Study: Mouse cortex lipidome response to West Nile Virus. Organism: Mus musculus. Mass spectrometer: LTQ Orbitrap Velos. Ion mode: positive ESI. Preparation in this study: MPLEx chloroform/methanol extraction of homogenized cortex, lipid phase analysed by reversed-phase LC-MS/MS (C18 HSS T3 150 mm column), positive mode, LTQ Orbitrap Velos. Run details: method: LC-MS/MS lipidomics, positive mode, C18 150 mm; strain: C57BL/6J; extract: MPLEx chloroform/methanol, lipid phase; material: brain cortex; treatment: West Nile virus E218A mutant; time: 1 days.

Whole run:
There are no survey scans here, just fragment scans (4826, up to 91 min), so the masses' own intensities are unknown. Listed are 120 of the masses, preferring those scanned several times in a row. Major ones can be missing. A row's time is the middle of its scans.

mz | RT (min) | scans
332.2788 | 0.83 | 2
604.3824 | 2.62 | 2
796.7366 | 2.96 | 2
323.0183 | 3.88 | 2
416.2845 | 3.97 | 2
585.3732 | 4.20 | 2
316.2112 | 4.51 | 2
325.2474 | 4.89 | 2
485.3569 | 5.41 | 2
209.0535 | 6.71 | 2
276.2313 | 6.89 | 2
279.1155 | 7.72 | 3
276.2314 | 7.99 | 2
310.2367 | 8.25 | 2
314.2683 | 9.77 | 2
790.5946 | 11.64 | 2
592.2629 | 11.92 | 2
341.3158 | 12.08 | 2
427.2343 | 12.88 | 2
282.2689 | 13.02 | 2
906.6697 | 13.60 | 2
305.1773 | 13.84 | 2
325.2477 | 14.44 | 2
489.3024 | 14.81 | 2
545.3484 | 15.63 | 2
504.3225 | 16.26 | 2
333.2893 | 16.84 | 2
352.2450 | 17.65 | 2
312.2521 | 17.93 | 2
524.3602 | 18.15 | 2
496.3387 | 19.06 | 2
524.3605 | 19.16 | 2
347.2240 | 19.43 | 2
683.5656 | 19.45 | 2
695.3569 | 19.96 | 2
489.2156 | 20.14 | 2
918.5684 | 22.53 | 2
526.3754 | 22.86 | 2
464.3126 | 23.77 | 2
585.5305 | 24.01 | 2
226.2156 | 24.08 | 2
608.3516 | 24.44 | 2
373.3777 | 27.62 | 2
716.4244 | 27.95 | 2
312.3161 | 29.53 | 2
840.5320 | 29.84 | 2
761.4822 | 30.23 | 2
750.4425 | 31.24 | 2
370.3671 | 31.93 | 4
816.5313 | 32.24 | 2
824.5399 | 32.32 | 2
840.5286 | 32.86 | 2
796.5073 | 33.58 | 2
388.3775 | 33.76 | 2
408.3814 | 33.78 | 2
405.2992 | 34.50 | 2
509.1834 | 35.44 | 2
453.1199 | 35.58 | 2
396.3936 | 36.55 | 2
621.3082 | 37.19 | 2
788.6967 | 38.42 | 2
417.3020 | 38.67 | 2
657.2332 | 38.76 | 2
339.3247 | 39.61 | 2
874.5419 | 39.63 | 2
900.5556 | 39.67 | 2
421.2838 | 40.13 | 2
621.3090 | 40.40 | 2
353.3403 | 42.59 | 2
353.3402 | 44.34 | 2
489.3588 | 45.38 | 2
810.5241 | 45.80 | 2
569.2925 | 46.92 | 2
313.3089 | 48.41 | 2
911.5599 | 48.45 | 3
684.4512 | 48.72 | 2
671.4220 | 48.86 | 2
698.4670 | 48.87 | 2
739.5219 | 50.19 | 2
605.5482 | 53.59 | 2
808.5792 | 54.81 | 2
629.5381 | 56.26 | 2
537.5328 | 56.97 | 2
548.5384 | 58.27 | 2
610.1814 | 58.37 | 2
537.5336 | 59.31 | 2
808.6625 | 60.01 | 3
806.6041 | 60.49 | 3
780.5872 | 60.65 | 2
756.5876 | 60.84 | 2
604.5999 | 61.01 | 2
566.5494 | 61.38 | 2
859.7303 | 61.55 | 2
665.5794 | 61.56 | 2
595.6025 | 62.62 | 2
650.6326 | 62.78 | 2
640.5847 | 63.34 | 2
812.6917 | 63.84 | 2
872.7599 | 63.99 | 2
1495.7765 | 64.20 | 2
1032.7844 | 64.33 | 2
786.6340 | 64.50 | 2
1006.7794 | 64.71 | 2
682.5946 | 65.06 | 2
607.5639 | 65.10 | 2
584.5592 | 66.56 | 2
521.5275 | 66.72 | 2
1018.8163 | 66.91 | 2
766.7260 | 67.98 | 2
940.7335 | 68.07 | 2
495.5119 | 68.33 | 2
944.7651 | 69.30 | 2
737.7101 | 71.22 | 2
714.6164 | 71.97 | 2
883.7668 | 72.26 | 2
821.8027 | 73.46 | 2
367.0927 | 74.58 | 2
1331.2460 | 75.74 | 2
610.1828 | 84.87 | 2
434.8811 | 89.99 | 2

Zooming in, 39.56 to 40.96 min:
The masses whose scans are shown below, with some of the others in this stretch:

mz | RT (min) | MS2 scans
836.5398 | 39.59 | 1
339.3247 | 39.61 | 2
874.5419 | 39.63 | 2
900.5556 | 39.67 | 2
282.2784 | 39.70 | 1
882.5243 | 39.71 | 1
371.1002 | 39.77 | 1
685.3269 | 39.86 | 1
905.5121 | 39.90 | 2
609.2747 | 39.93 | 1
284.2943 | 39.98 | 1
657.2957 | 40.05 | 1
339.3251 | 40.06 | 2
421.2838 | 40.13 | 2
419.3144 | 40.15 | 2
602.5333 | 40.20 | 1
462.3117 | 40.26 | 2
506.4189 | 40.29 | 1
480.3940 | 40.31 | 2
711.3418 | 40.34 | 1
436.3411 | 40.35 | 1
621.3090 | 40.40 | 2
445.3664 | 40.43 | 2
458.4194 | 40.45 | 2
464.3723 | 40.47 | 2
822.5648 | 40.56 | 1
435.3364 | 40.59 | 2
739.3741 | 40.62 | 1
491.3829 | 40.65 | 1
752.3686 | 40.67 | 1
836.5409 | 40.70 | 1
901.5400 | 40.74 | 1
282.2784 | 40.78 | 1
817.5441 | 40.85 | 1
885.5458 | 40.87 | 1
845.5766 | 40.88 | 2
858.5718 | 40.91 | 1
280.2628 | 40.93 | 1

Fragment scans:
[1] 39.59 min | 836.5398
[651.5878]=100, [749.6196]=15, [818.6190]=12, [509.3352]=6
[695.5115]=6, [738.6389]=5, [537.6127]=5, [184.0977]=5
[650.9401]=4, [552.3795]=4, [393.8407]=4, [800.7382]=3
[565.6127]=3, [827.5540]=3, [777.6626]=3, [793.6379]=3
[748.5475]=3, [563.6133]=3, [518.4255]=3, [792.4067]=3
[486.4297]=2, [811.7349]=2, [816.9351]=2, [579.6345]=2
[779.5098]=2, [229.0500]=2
Ion C46H79NO10P+, likely [M+H]+ of C46H78NO10P; structure open. (p = 0.93). Class: Glycerophospholipids. This scan alone may not settle the call.
Annotated peaks:
  m/z 552.3795 C31H55NO5P+

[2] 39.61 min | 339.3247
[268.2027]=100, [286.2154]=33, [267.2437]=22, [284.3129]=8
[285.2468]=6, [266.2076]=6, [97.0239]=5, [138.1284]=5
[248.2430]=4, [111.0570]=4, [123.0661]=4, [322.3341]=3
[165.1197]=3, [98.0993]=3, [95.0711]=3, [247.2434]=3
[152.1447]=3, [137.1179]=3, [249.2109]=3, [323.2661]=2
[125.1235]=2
Tentative composition C22H43O2+. Some main peaks are unassigned, so the spectrum may be mixed.

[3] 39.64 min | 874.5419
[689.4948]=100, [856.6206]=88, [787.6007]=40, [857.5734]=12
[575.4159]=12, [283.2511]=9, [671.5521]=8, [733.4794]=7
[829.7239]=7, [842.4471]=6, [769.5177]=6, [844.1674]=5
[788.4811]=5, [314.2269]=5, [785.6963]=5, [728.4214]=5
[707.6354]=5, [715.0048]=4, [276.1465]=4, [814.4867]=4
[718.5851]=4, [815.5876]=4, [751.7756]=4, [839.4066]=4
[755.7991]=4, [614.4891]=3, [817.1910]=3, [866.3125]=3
Tentative composition C45H81NO13P+. This ion alone may not settle the call.

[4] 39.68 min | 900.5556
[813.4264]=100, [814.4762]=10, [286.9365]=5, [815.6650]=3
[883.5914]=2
Composition C47H83NO13P+; not identified further. This ion alone may not settle the call. Some main peaks are unassigned, so the spectrum may be mixed.

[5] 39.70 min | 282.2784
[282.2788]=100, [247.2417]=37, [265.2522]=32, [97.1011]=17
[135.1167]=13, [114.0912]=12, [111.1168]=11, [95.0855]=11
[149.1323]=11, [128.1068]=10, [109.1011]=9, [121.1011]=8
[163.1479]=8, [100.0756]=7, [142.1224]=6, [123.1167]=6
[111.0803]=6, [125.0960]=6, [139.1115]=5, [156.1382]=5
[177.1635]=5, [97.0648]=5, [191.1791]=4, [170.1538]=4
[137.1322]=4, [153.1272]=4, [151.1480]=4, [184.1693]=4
Tentatively the lipid FA 18:1 amide (C18H35NO, [M+H]+). (p = 0.53).
Annotated peaks:
  m/z 282.2788 precursor
  m/z 265.2522 C18H33O+ (NH3 lost)
  m/z 247.2417 C18H31+ (H2O + NH3 lost)
  m/z 184.1693 C11H22NO+ (C7H14 lost)
  m/z 170.1538 C10H20NO+
  m/z 156.1382 C9H18NO+
  m/z 153.1272 C10H17O+
  m/z 151.1480 C11H19+
  m/z 149.1323 C11H17+
  m/z 142.1224 C8H16NO+
  m/z 139.1115 C9H15O+
  m/z 137.1322 C10H17+
  m/z 135.1167 C10H15+
  m/z 128.1068 C7H14NO+
  m/z 125.0960 C8H13O+
  m/z 123.1167 C9H15+
  m/z 121.1011 C9H13+
  m/z 114.0912 C6H12NO+
  m/z 111.1168 C8H15+
  m/z 111.0803 C7H11O+
  m/z 109.1011 C8H13+
  m/z 100.0756 C5H10NO+
  m/z 97.1011 C7H13+
  m/z 97.0648 C6H9O+
  m/z 95.0855 C7H11+

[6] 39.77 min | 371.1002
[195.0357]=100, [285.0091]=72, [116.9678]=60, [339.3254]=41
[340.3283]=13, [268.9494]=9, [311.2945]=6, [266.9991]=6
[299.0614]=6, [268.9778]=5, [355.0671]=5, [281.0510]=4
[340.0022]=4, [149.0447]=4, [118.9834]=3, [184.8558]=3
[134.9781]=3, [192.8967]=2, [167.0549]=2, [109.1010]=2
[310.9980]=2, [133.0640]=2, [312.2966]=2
Reads as siloxane background ion. This scan alone may not settle the call. (p = 0.93)

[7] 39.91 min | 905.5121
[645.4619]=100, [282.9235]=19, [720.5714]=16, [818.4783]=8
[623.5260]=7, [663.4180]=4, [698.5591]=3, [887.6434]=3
Ion C47H79NaO13P+, likely [M+Na]+ of C47H79O13P; structure open. (p = 0.91) Class: Glycerophospholipids. This scan alone may not settle the call.

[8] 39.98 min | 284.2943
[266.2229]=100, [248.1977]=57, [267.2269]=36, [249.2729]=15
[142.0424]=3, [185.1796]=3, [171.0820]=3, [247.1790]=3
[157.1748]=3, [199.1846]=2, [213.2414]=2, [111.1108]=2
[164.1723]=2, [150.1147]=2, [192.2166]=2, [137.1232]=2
Tentative composition C18H38NO+. Some main peaks are unassigned, so the spectrum may be mixed.

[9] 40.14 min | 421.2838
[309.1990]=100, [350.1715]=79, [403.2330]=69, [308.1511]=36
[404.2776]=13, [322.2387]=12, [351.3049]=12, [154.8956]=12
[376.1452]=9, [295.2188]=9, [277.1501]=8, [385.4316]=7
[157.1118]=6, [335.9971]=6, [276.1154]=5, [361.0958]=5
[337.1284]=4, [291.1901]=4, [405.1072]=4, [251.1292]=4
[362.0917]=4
Composition C27H37N2O2+; not identified further. This scan alone may not settle the call.

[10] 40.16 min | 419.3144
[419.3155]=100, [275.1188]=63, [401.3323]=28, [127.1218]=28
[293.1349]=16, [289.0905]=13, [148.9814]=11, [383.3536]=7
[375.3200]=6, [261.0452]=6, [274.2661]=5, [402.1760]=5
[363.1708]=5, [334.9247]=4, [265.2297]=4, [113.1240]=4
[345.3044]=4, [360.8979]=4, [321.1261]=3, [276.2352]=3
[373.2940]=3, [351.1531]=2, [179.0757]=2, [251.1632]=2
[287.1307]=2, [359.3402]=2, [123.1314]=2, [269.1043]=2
Composition C26H43O4+; not identified further. This scan alone may not settle the call. Some main peaks are unassigned, so the spectrum may be mixed.

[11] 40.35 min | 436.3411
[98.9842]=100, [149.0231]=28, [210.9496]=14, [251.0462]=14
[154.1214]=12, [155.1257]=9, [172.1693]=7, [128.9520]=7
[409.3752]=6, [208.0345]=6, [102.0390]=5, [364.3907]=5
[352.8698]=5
Tentative composition C26H46NO4+. This ion alone may not settle the call. Some main peaks are unassigned, so the spectrum may be mixed.

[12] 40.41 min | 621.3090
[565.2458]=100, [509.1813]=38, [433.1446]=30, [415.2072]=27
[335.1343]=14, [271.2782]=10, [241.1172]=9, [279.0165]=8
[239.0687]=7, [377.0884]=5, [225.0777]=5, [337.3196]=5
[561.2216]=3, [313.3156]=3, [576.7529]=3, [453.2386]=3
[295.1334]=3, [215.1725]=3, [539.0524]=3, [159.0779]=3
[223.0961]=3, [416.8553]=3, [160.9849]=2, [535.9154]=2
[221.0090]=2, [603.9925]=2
Composition C33H51O7P2+; not identified further. This scan alone may not settle the call.

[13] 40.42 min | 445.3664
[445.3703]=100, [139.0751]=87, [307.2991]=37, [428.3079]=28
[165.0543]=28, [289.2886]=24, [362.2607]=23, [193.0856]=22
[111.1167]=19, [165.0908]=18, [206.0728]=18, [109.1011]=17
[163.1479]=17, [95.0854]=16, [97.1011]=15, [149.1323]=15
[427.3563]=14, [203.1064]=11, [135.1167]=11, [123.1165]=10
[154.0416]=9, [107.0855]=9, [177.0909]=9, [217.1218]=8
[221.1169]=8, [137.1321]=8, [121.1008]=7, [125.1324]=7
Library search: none. No formula scored well. Precursor loses H2O to 427.3563. Small ions: 163.1479 C12H19+, 149.1323 C11H17+, 137.1321 C10H17+, 135.1167 C10H15+, 125.1324 C9H17+, 123.1165 C9H15+, 121.1008 C9H13+, 111.1167 C8H15+, 109.1011 C8H13+, 107.0855 C8H11+, 97.1011 C7H13+, 95.0854 C7H11+.

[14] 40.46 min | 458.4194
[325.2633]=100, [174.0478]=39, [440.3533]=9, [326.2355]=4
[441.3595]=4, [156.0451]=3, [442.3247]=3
Composition C27H56NO4+; not identified further. This scan alone may not settle the call.

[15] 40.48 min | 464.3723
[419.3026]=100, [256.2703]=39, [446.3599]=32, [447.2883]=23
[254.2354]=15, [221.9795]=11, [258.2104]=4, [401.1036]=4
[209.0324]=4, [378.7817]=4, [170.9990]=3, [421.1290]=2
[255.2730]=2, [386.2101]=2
Tentative composition C28H50NO4+.

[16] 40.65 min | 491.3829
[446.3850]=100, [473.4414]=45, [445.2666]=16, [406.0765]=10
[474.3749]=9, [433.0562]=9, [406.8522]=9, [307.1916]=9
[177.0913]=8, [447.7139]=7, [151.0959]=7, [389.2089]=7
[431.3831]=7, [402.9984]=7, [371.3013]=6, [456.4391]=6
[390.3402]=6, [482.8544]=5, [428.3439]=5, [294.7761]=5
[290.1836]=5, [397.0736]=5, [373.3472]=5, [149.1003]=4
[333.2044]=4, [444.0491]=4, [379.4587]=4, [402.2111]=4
Tentative composition C29H51N2O4+. (p = 0.57).
Annotated peaks:
  m/z 446.3850 C28H50N2O2+•
  m/z 373.3472 C26H45O+
  m/z 333.2044 C20H29O4+
  m/z 177.0913 C11H13O2+
  m/z 151.0959 C6H15O4+

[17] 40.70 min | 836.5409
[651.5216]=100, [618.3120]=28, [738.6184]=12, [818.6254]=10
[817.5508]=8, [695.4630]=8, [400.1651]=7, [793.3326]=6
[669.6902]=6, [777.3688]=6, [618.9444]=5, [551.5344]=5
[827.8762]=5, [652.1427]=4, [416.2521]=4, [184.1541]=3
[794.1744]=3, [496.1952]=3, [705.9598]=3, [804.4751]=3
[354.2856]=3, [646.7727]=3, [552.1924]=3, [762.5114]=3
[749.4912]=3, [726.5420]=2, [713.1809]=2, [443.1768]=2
Ion C46H79NO10P+, likely [M+H]+ of C46H78NO10P; structure open. (p = 0.93). Class: Glycerophospholipids. This scan alone may not settle the call.
Annotated peaks:
  m/z 695.4630 C39H68O8P+
  m/z 400.1651 C22H27NO4P+

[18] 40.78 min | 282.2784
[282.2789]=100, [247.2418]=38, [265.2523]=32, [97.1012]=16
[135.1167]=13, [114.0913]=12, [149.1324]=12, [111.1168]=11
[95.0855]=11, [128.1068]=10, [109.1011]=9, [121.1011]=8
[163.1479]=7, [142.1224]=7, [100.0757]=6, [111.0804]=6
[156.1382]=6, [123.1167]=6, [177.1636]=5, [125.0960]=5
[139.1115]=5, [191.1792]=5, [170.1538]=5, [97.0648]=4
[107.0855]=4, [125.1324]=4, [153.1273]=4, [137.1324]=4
Tentatively the lipid FA 18:1 amide (C18H35NO, [M+H]+). (p = 0.53).
Annotated peaks:
  m/z 282.2789 precursor
  m/z 265.2523 C18H33O+ (NH3 lost)
  m/z 247.2418 C18H31+ (H2O + NH3 lost)
  m/z 170.1538 C10H20NO+
  m/z 156.1382 C9H18NO+
  m/z 153.1273 C10H17O+
  m/z 149.1324 C11H17+
  m/z 142.1224 C8H16NO+
  m/z 139.1115 C9H15O+
  m/z 137.1324 C10H17+
  m/z 135.1167 C10H15+
  m/z 128.1068 C7H14NO+
  m/z 125.1324 C9H17+
  m/z 125.0960 C8H13O+
  m/z 123.1167 C9H15+
  m/z 121.1011 C9H13+
  m/z 114.0913 C6H12NO+
  m/z 111.1168 C8H15+
  m/z 111.0804 C7H11O+
  m/z 109.1011 C8H13+
  m/z 107.0855 C8H11+
  m/z 100.0757 C5H10NO+
  m/z 97.1012 C7H13+
  m/z 97.0648 C6H9O+
  m/z 95.0855 C7H11+

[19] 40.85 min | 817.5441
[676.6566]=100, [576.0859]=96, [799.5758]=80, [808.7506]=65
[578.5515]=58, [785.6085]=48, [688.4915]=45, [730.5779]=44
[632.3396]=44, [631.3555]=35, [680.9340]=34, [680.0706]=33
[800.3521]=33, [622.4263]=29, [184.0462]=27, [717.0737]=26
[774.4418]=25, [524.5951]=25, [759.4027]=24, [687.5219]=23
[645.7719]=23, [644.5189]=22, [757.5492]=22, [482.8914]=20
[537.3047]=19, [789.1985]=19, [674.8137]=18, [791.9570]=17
Tentative composition C48H73N4O7+. This ion alone may not settle the call.

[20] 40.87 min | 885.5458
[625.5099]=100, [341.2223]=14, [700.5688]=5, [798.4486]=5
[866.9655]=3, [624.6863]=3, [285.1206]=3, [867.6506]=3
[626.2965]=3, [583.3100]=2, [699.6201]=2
Tentatively the lipid PI 38:5 (C47H81O13P, [M+H]+). This scan alone may not settle the call. (p = 0.69).
Annotated peaks:
  m/z 341.2223 C19H34O3P+

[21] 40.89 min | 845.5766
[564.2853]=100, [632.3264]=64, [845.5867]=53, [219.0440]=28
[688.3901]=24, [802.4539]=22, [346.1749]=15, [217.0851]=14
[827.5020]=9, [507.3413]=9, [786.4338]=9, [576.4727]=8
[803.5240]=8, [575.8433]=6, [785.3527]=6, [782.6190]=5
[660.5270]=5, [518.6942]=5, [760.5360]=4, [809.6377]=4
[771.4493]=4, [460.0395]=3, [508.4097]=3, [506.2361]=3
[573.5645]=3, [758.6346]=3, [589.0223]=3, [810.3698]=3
Tentatively the lipid PC 40:9 (C48H78NO8P, [M+NH4]+). This scan alone may not settle the call. (p = 0.69).
Annotated peaks:
  m/z 845.5867 precursor
  m/z 576.4727 C32H67NO5P+
  m/z 564.2853 C30H45O8P+•
  m/z 217.0851 C13H13O3+

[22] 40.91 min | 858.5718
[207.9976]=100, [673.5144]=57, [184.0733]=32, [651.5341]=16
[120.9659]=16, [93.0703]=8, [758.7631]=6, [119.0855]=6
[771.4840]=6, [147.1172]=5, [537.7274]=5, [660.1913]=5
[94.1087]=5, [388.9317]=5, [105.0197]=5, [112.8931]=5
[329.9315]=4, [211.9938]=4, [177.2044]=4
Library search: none. No formula scored well. Small ions: 147.1172 C11H15+, 119.0855 C9H11+, 93.0703 C7H9+.

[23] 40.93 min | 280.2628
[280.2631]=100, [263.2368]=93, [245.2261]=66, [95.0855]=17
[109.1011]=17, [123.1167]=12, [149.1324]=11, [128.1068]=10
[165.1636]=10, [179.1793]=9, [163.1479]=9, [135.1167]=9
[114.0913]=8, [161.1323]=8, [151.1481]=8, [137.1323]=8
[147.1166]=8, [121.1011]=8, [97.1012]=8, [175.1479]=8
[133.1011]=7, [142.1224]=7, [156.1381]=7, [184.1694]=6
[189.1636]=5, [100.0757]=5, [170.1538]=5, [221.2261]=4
Likely the lipid FA 18:2 amide (C18H33NO, [M+H]+). (p = 0.72).
Annotated peaks:
  m/z 280.2631 precursor
  m/z 263.2368 C18H31O+ (NH3 lost)
  m/z 245.2261 C18H29+ (H2O + NH3 lost)
  m/z 221.2261 C16H29+ (C2H5NO lost)
  m/z 184.1694 C11H22NO+ (C7H12 lost)
  m/z 179.1793 C13H23+
  m/z 170.1538 C10H20NO+
  m/z 165.1636 C12H21+
  m/z 163.1479 C12H19+
  m/z 156.1381 C9H18NO+
  m/z 151.1481 C11H19+
  m/z 149.1324 C11H17+
  m/z 147.1166 C11H15+
  m/z 142.1224 C8H16NO+
  m/z 137.1323 C10H17+
  m/z 135.1167 C10H15+
  m/z 133.1011 C10H13+
  m/z 128.1068 C7H14NO+
  m/z 123.1167 C9H15+
  m/z 121.1011 C9H13+
  m/z 114.0913 C6H12NO+
  m/z 109.1011 C8H13+
  m/z 100.0757 C5H10NO+
  m/z 97.1012 C7H13+
  m/z 95.0855 C7H11+

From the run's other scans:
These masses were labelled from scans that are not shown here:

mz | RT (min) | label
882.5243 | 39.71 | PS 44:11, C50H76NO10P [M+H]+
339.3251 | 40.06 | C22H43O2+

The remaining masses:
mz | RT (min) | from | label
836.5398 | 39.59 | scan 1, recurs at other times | probably C46H78NO10P [M+H]+ (perhaps background, or a peak's tail)
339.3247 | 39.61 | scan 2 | tentatively C22H43O2+ (the spectrum may be mixed)
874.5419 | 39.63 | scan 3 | tentatively C45H81NO13P+
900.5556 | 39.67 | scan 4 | probably C47H83NO13P+ (the spectrum may be mixed)
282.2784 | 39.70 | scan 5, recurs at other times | tentatively FA 18:1 amide, C18H35NO [M+H]+, usually a lab contaminant (perhaps background, or a peak's tail)
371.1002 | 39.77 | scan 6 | probably a siloxane background ion
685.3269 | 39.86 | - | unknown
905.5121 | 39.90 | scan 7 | probably C47H79O13P [M+Na]+
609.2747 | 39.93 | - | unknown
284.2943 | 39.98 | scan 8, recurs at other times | tentatively C18H38NO+ (the spectrum may be mixed) (perhaps background, or a peak's tail)
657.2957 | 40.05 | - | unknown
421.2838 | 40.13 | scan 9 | probably C27H37N2O2+
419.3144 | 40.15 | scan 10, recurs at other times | probably C26H43O4+ (the spectrum may be mixed) (perhaps background, or a peak's tail)
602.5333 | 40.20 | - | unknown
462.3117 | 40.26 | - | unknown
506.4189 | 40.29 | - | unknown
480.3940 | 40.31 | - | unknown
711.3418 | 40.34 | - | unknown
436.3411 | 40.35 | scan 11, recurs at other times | tentatively C26H46NO4+ (the spectrum may be mixed) (perhaps background, or a peak's tail)
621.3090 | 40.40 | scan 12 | probably C33H51O7P2+
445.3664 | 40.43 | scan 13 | unknown
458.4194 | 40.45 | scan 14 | probably C27H56NO4+
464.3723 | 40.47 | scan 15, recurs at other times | tentatively C28H50NO4+ (perhaps background, or a peak's tail)
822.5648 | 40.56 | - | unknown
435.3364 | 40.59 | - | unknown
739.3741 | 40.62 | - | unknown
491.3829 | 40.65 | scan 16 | tentatively C29H51N2O4+
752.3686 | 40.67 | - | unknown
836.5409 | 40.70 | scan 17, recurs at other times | probably C46H78NO10P [M+H]+ (perhaps background, or a peak's tail)
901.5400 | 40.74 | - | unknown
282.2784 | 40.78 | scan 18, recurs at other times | tentatively FA 18:1 amide, C18H35NO [M+H]+, usually a lab contaminant (perhaps background, or a peak's tail)
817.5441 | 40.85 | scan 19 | tentatively C48H73N4O7+
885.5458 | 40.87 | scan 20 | tentatively PI 38:5, C47H81O13P [M+H]+
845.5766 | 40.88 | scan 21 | tentatively PC 40:9, C48H78NO8P [M+NH4]+
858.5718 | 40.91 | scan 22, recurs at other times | unknown (perhaps background, or a peak's tail)
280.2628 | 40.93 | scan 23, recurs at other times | likely FA 18:2 amide, C18H33NO [M+H]+ (perhaps background, or a peak's tail)